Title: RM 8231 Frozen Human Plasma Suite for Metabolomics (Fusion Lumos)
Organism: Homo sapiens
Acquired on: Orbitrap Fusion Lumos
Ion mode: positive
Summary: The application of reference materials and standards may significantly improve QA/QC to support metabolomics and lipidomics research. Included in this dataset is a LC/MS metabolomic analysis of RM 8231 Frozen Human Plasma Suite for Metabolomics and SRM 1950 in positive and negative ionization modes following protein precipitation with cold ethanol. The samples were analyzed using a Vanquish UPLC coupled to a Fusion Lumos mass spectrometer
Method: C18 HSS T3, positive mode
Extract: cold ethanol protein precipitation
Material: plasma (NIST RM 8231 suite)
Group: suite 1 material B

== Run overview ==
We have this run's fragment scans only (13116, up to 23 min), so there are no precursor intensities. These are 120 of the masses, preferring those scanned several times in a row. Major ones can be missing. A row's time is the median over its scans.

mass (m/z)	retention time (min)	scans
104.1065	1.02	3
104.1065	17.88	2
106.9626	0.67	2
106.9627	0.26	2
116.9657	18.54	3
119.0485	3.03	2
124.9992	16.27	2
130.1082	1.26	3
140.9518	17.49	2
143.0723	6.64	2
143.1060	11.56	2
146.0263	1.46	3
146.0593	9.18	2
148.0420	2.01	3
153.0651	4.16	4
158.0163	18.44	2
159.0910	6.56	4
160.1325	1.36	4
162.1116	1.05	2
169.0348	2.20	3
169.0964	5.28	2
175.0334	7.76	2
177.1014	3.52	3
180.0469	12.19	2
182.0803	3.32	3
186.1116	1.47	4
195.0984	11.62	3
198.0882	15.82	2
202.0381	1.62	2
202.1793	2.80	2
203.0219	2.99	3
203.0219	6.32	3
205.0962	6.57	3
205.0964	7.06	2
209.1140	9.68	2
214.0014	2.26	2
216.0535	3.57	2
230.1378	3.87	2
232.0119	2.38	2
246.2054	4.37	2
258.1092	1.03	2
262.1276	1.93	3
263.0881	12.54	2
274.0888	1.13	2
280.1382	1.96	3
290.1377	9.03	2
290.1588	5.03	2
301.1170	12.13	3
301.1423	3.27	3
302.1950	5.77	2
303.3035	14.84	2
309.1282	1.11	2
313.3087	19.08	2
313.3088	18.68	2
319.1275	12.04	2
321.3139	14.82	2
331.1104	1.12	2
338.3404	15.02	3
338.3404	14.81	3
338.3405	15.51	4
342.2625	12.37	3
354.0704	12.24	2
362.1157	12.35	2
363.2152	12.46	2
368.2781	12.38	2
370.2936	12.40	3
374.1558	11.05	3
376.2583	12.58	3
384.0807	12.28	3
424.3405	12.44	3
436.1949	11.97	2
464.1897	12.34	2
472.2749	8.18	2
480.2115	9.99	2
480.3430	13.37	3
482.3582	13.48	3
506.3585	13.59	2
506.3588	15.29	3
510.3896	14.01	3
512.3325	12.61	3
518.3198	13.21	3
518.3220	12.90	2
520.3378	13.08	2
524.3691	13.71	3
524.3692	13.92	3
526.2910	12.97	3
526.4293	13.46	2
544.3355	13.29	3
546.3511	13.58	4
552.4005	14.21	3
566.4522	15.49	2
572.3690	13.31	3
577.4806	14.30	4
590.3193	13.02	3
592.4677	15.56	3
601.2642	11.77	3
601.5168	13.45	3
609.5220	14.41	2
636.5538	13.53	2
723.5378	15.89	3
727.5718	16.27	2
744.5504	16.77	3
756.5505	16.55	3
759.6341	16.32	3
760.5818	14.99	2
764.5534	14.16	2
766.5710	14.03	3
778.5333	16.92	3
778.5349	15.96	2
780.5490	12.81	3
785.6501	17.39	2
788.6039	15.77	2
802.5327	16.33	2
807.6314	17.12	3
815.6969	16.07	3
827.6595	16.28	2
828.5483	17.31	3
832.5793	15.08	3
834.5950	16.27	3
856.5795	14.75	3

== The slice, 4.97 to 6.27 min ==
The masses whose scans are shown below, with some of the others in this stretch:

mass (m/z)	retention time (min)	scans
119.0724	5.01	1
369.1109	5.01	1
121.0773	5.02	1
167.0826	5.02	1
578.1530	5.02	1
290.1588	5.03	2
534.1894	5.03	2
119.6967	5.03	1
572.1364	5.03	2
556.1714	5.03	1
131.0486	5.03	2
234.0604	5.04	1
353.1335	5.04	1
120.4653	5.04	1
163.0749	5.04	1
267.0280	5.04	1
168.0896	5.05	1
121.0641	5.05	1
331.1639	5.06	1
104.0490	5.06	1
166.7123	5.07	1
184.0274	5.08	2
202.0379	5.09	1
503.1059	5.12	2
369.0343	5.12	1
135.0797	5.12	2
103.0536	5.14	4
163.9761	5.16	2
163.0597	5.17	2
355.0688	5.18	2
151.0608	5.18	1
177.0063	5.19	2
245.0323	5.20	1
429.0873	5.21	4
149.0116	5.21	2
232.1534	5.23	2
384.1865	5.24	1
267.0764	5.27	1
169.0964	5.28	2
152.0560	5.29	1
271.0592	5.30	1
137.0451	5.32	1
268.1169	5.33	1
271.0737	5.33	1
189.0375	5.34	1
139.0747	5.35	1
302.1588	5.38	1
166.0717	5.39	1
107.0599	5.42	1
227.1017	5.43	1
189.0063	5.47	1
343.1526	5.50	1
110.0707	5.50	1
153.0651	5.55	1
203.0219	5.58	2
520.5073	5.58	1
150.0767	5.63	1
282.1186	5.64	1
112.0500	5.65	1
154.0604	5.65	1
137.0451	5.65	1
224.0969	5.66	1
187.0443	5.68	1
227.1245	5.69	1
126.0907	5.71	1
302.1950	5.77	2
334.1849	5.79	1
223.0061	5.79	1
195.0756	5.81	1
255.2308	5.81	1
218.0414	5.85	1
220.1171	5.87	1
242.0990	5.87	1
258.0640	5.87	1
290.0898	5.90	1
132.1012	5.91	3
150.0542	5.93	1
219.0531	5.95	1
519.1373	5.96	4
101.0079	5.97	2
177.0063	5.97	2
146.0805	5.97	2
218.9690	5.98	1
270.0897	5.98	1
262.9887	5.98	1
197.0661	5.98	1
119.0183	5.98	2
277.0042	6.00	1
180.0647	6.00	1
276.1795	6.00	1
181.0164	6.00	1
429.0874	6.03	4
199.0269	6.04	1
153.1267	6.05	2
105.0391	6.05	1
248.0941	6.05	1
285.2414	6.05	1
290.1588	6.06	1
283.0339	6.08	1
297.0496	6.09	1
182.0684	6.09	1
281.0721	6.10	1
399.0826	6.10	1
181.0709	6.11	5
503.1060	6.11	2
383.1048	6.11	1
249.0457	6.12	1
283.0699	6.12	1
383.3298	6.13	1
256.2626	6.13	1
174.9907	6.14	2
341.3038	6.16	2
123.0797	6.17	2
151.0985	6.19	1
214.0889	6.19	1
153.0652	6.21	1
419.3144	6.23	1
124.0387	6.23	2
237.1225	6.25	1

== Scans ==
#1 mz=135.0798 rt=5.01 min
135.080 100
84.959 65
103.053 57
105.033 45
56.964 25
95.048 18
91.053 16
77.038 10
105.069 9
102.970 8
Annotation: C9H11O+; most likely C9H10O as [M+H]+. No structure assigned.
Candidates for C9H10O [M+H]+, with the chance of each: 1-methoxyethenylbenzene, C=C(OC)c1ccccc1, p=0.49; 1-methoxycubane, COC12C3C4C5C3C1C5C42, p=0.09; 4-(methoxymethyl)cyclohepta-1,2,4,6-tetraene, COCC1=CC=CC=C=C1, p=0.06; none of these, p=0.36
Assigned peaks: 77.038 C6H5+; 91.053 C7H7+; 95.048 C6H7O+; 103.053 C8H7+; 105.033 C7H5O+; 105.069 C8H9+; 135.080 precursor

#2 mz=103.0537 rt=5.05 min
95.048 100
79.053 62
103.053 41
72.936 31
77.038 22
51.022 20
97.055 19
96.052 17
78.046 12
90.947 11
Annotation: Ion formula C8H7+; adduct and structure open. This scan alone may not settle the call. Much of the strong signal is not assigned to this ion.

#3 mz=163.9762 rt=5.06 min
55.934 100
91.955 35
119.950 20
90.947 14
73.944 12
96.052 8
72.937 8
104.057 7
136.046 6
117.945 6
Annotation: Reads as inorganic or metal-containing ion.

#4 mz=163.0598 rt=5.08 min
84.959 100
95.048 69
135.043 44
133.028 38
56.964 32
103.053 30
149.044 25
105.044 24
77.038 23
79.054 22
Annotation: Tentative composition C6H11O5+. Much of the strong signal is not assigned to this ion.

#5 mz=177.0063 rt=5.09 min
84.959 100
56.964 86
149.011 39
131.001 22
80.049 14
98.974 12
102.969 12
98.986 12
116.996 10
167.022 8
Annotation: Probably not a sample metabolite as such: calcium adduct ion, CaC4H9O5+.

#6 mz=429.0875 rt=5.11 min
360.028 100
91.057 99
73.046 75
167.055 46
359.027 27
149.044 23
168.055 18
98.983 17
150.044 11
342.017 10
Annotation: Reads as siloxane background ion. This scan alone may not settle the call.

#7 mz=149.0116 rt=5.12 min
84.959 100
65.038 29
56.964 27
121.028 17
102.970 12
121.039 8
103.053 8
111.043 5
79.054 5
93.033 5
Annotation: Losses from the precursor: C2H6O to 102.970.

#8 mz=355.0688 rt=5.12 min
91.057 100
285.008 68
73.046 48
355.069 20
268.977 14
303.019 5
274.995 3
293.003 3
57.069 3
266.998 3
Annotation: Reads as siloxane background ion.

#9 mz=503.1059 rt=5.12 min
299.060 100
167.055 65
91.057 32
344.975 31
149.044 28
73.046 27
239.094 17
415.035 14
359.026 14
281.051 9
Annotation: Reads as siloxane background ion.

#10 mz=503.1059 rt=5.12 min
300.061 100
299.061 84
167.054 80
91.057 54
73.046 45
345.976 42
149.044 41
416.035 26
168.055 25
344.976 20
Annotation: Reads as siloxane background ion.

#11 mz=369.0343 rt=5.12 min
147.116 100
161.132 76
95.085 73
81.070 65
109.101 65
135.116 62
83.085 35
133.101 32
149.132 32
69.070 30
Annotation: By mass alone: 149.132 C11H17+, 147.116 C11H15+, 135.116 C10H15+, 133.101 C10H13+, 109.101 C8H13+, 95.085 C7H11+, 83.085 C6H11+, 81.070 C6H9+, 69.070 C5H9+.

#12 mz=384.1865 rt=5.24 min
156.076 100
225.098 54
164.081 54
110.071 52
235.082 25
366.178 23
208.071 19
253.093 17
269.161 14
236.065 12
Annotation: Tentatively CC(C)CC(NC(=O)C(Cc1cnc[nH]1)NC(=O)C(N)CC(=O)O)C(=O)O or a related isomer (C16H25N5O6, [M+H]+).
Assigned peaks: 110.071 C5H8N3+; 156.076 C6H10N3O2+; 164.081 C8H10N3O+; 208.071 C11H12O4+•; 225.098 C11H15NO4+•; 235.082 C12H13NO4+•; 236.065 C10H10N3O4+; 253.093 C12H15NO5+•

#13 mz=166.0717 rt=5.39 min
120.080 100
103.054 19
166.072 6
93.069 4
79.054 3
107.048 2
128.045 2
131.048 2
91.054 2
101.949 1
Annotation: Tentative composition C6H8N5O+. This spectrum alone may not be enough to confirm it. Much of the strong signal is not assigned to this ion.

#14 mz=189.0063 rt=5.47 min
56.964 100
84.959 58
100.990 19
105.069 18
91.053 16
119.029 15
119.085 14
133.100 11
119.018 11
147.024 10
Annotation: Reads as inorganic or metal-containing ion. This scan alone may not settle the call.

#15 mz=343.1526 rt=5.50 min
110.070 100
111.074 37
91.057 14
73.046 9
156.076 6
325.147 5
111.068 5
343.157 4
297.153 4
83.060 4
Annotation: By mass alone: 156.076 C6H10N3O2+, 110.070 C5H8N3+. Often a marker: 110.070 (histidine immonium); isomers are possible.

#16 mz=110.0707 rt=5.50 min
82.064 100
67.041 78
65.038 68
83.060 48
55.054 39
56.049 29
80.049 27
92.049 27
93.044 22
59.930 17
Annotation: Ion formula C5H8N3+; adduct and structure open.

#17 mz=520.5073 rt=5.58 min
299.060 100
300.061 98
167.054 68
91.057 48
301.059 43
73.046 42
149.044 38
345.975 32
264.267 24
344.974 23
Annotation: By mass alone: 149.044 C5H9O5+.

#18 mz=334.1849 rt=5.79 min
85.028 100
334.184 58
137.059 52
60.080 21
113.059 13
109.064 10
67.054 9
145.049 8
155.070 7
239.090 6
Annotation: Tentatively the lipid CAR 8:1;O3 (C15H27NO7, [M+H]+).
Assigned peaks: 60.080 C3H10N+; 67.054 C5H7+; 85.028 C4H5O2+; 109.064 C7H9O+; 113.059 C6H9O2+; 137.059 C8H9O2+; 145.049 C6H9O4+; 155.070 C8H11O3+; 239.090 C12H15O5+; 334.184 precursor

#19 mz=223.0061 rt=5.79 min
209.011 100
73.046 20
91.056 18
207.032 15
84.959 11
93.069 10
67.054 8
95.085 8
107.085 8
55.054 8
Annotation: No annotation.

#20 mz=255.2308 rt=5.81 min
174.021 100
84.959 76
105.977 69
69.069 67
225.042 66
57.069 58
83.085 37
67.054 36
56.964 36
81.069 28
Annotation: Ion formula C16H31O2+; adduct and structure open.

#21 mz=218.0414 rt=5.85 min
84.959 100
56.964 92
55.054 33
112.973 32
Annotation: Tentative composition C9H9NNaO4+. This ion alone may not settle the call.

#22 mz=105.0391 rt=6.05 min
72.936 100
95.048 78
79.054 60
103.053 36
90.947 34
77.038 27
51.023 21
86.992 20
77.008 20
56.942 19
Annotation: Losses from the precursor: C2H4 to 77.008.

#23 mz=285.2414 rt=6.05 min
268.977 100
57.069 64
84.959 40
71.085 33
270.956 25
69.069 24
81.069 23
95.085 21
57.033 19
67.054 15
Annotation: Ion formula C17H33O3+; adduct and structure open.
Assigned peaks: 57.033 C3H5O+; 57.069 C4H9+; 67.054 C5H7+; 69.069 C5H9+; 71.085 C5H11+; 81.069 C6H9+; 95.085 C7H11+

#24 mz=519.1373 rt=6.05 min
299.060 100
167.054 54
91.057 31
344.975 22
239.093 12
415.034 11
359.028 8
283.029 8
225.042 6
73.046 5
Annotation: Reads as siloxane background ion.

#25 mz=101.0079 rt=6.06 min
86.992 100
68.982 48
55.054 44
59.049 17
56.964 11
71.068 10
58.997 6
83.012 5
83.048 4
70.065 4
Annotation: Probably not a sample metabolite as such: magnesium adduct ion, MgC2H5O3+.

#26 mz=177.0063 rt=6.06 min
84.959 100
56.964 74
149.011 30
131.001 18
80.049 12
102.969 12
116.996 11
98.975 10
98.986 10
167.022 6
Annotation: Probably not a sample metabolite as such: calcium adduct ion, CaC4H9O5+.

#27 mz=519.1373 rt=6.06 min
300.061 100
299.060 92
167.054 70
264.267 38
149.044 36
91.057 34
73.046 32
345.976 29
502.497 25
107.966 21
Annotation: Reads as siloxane background ion. This scan alone may not settle the call.

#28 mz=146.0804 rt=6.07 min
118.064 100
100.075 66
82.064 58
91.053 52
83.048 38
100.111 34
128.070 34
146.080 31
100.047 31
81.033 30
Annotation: Tentative composition C6H12NO3+.
Assigned peaks: 81.033 C5H5O+; 82.064 C5H8N+; 83.048 C5H7O+; 100.075 C5H10NO+; 128.070 C6H10NO2+; 146.080 precursor

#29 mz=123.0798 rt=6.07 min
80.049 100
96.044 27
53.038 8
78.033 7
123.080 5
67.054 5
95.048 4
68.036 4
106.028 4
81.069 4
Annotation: Tentative composition C8H11O+. This ion alone may not settle the call. Much of the strong signal is not assigned to this ion.

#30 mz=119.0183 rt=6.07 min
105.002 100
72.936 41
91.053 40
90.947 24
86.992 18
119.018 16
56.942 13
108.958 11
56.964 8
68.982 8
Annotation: Probably not a sample metabolite as such: magnesium adduct ion, MgC2H7O4+.

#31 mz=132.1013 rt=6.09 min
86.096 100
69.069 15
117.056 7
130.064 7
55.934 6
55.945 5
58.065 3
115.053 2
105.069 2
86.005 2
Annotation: Tentatively Isoleucine, CCC(C)C(N)C(=O)O or a related isomer (C6H13NO2, [M+H]+). Likely class: Carboxylic acids and derivatives.
Assigned peaks: 69.069 C5H9+; 86.096 C5H12N+

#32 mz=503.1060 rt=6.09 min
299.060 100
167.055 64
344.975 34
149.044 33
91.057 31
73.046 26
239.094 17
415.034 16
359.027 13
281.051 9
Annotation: Reads as siloxane background ion.

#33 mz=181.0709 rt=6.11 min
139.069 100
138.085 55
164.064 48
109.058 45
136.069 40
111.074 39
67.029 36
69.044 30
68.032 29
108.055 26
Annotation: Ion formula C7H9N4O2+; adduct and structure open. Much of the strong signal is not assigned to this ion.

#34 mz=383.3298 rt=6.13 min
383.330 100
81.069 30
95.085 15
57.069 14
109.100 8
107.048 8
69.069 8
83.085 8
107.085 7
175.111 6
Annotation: Tentatively 3,5-cholestadien-7-one, CC(C)CCCC(C)C1CCC2C3C(=O)C=C4C=CCCC4(C)C3CCC12C or a related isomer (C27H42O, [M+H]+). Likely class: Steroids and steroid derivatives.
Candidates for C27H42O [M+H]+, with the chance of each: 3,5-cholestadien-7-one, CC(C)CCCC(C)C1CCC2C3C(=O)C=C4C=CCCC4(C)C3CCC12C, p=0.41; CC(C)CCCC(C)C1CCC2C3=CC=C4CC(=O)CCC4(C)C3CCC21C, p=0.20; CC(C)CCCC(C)C1CCC2C3=CC(=O)C4CC=CCC4(C)C3CCC21C, p=0.06; none of these, p=0.33
Assigned peaks: 57.069 C4H9+; 69.069 C5H9+; 81.069 C6H9+; 83.085 C6H11+; 95.085 C7H11+; 107.048 C7H7O+; 107.085 C8H11+; 109.100 C8H13+; 175.111 C12H15O+; 383.330 precursor

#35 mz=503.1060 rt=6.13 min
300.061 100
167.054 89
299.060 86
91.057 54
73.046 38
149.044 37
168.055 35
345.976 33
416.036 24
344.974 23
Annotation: Reads as siloxane background ion.

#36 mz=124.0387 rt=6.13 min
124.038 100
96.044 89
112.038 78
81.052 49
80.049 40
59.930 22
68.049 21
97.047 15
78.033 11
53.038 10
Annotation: C6H6NO2+; most likely C6H5NO2 as [M+H]+. No structure assigned.
Assigned peaks: 53.038 C4H5+; 68.049 C4H6N+; 78.033 C5H4N+; 80.049 C5H6N+; 96.044 C5H6NO+; 124.038 precursor

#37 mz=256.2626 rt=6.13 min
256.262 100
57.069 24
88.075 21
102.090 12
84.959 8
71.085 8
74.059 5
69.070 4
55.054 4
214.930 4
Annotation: Likely Palmitamide, CCCCCCCCCCCCCCCC(N)=O or a close isomer (C16H33NO, [M+H]+). Likely class: Fatty Acyls.
Candidates for C16H33NO [M+H]+, with the chance of each: Palmitamide, CCCCCCCCCCCCCCCC(N)=O, p=0.45; none of these, p=0.55
Assigned peaks: 55.054 C4H7+; 57.069 C4H9+; 69.070 C5H9+; 71.085 C5H11+; 74.059 C3H8NO+; 88.075 C4H10NO+; 102.090 C5H12NO+; 256.262 precursor

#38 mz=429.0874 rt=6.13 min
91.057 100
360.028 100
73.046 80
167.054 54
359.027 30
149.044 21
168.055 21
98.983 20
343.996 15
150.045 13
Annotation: Reads as siloxane background ion. This scan alone may not settle the call.

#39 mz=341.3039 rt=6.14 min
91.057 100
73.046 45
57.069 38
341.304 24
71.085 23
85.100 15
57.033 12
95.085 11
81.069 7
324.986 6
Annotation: Ion formula C21H41O3+; adduct and structure open. Much of the strong signal is not assigned to this ion.

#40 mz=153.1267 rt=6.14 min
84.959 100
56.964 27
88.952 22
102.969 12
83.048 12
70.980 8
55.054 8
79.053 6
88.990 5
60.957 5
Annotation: C10H17O+; most likely C10H16O as [M+H]+. No structure assigned. Much of the strong signal is not assigned to this ion.

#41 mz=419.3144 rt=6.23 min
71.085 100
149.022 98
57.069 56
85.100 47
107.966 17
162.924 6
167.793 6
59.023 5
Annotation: Formula candidates: C26H43O4+ 0.76. Top candidate: [M+H]+ of C26H42O4. If C26H43O4+: fragments: 149.022 C8H5O3+, 85.100 C6H13+, 71.085 C5H11+, 57.069 C4H9+.

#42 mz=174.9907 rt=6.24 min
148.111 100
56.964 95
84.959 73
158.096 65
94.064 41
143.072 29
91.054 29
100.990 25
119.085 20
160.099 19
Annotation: Losses from the precursor: C2H2O3 to 100.990.

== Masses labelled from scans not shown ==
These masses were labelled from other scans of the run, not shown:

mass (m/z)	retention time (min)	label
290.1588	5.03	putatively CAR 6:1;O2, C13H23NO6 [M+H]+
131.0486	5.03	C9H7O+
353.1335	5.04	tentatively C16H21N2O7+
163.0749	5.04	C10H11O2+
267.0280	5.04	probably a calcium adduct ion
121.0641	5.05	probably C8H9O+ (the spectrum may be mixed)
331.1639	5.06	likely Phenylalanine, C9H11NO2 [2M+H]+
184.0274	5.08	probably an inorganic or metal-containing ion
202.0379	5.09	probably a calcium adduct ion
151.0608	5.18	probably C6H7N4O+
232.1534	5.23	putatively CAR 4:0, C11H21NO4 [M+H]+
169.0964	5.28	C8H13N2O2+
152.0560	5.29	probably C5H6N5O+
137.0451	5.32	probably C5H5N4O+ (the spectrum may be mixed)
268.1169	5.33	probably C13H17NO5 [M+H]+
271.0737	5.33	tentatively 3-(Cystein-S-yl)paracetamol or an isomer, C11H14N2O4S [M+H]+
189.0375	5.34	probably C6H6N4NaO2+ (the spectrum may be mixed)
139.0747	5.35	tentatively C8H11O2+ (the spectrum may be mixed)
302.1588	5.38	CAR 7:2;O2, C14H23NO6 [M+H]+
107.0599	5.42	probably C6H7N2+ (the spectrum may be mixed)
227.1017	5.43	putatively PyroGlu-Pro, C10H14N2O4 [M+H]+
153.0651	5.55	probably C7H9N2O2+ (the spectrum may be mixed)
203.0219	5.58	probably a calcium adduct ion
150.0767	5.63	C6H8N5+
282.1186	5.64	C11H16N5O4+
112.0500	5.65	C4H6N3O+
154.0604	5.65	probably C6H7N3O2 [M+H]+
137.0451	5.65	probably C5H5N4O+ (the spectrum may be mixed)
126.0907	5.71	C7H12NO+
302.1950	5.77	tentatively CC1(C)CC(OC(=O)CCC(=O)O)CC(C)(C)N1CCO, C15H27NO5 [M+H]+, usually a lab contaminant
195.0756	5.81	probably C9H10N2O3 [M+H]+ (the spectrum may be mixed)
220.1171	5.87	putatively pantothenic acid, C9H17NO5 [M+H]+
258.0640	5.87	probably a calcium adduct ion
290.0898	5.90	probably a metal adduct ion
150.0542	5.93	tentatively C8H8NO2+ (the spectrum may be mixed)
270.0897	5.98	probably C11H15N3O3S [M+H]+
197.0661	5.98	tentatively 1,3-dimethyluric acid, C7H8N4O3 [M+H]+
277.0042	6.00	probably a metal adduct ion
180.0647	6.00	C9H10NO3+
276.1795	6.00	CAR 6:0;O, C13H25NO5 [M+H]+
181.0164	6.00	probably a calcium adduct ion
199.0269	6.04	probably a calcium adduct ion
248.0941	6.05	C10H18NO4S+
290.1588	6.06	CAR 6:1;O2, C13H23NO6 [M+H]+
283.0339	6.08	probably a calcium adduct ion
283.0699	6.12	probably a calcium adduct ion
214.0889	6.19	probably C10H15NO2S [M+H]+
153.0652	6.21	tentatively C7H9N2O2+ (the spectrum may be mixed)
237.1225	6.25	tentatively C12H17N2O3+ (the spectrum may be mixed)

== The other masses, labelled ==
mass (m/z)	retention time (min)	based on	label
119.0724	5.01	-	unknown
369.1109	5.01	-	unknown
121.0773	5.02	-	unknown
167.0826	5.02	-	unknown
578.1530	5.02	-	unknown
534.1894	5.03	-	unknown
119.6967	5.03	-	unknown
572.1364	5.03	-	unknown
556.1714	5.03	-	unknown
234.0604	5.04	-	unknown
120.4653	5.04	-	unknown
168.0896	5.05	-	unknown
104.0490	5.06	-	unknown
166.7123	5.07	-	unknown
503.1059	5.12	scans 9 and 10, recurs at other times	probably a siloxane background ion (perhaps background, or a peak's tail)
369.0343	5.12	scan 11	unknown
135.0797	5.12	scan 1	probably C9H10O [M+H]+
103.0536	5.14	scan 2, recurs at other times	probably C8H7+ (the spectrum may be mixed) (perhaps background, or a peak's tail)
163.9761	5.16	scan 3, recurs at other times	probably an inorganic or metal-containing ion (perhaps background, or a peak's tail)
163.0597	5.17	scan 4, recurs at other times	tentatively C6H11O5+ (the spectrum may be mixed) (perhaps background, or a peak's tail)
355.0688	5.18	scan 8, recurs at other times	probably a siloxane background ion (perhaps background, or a peak's tail)
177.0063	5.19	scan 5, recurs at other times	probably a calcium adduct ion (perhaps background, or a peak's tail)
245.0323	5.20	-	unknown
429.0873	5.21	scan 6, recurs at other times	probably a siloxane background ion (perhaps background, or a peak's tail)
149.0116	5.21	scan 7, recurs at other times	unknown (perhaps background, or a peak's tail)
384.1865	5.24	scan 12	tentatively CC(C)CC(NC(=O)C(Cc1cnc[nH]1)NC(=O)C(N)CC(=O)O)C(=O)O or an isomer, C16H25N5O6 [M+H]+
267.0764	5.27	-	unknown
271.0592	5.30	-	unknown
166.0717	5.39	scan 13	tentatively C6H8N5O+ (the spectrum may be mixed)
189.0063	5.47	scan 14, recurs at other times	probably an inorganic or metal-containing ion (perhaps background, or a peak's tail)
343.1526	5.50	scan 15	unknown
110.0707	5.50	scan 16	probably C5H8N3+
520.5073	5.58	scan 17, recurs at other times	unknown (perhaps background, or a peak's tail)
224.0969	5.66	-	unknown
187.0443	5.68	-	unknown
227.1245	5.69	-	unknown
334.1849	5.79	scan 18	tentatively CAR 8:1;O3, C15H27NO7 [M+H]+
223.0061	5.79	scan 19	unknown
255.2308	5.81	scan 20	probably C16H31O2+
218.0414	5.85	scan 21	tentatively C9H9NNaO4+
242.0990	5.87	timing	probably [M+Na]+ of the molecule that gives 220.1171 (putatively pantothenic acid)
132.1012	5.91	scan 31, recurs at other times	tentatively Isoleucine or an isomer, C6H13NO2 [M+H]+ (perhaps background, or a peak's tail)
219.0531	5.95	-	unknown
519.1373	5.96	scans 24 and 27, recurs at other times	probably a siloxane background ion (perhaps background, or a peak's tail)
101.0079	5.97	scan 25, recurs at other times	probably a magnesium adduct ion (perhaps background, or a peak's tail)
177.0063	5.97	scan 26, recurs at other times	probably a calcium adduct ion (perhaps background, or a peak's tail)
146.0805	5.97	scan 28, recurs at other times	tentatively C6H12NO3+ (perhaps background, or a peak's tail)
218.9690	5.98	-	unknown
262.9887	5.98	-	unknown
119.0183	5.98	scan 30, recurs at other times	probably a magnesium adduct ion (perhaps background, or a peak's tail)
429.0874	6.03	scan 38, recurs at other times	probably a siloxane background ion (perhaps background, or a peak's tail)
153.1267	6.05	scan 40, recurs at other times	probably C10H16O [M+H]+ (the spectrum may be mixed) (perhaps background, or a peak's tail)
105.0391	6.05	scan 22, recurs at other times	unknown (perhaps background, or a peak's tail)
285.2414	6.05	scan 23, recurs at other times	C17H33O3+ (perhaps background, or a peak's tail)
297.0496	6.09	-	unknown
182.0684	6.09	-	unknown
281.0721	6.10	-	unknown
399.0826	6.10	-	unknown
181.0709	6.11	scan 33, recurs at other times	probably C7H9N4O2+ (the spectrum may be mixed) (perhaps background, or a peak's tail)
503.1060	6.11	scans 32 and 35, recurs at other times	probably a siloxane background ion (perhaps background, or a peak's tail)
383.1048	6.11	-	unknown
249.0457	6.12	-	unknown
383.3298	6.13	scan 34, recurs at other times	tentatively 3,5-cholestadien-7-one or an isomer, C27H42O [M+H]+ (perhaps background, or a peak's tail)
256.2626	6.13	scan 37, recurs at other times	likely Palmitamide or an isomer, C16H33NO [M+H]+, usually a lab contaminant (perhaps background, or a peak's tail)
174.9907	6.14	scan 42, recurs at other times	unknown (perhaps background, or a peak's tail)
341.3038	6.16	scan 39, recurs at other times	probably C21H41O3+ (the spectrum may be mixed) (perhaps background, or a peak's tail)
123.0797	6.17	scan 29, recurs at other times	tentatively C8H11O+ (the spectrum may be mixed) (perhaps background, or a peak's tail)
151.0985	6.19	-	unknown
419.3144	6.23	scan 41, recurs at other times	unknown (perhaps background, or a peak's tail)
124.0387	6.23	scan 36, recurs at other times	probably C6H5NO2 [M+H]+ (perhaps background, or a peak's tail)

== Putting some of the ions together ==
- At 5.87 min, 2 masses probably come from one molecule, putatively pantothenic acid (C9H17NO5): 220.1171 [M+H]+ and 242.0990 [M+Na]+.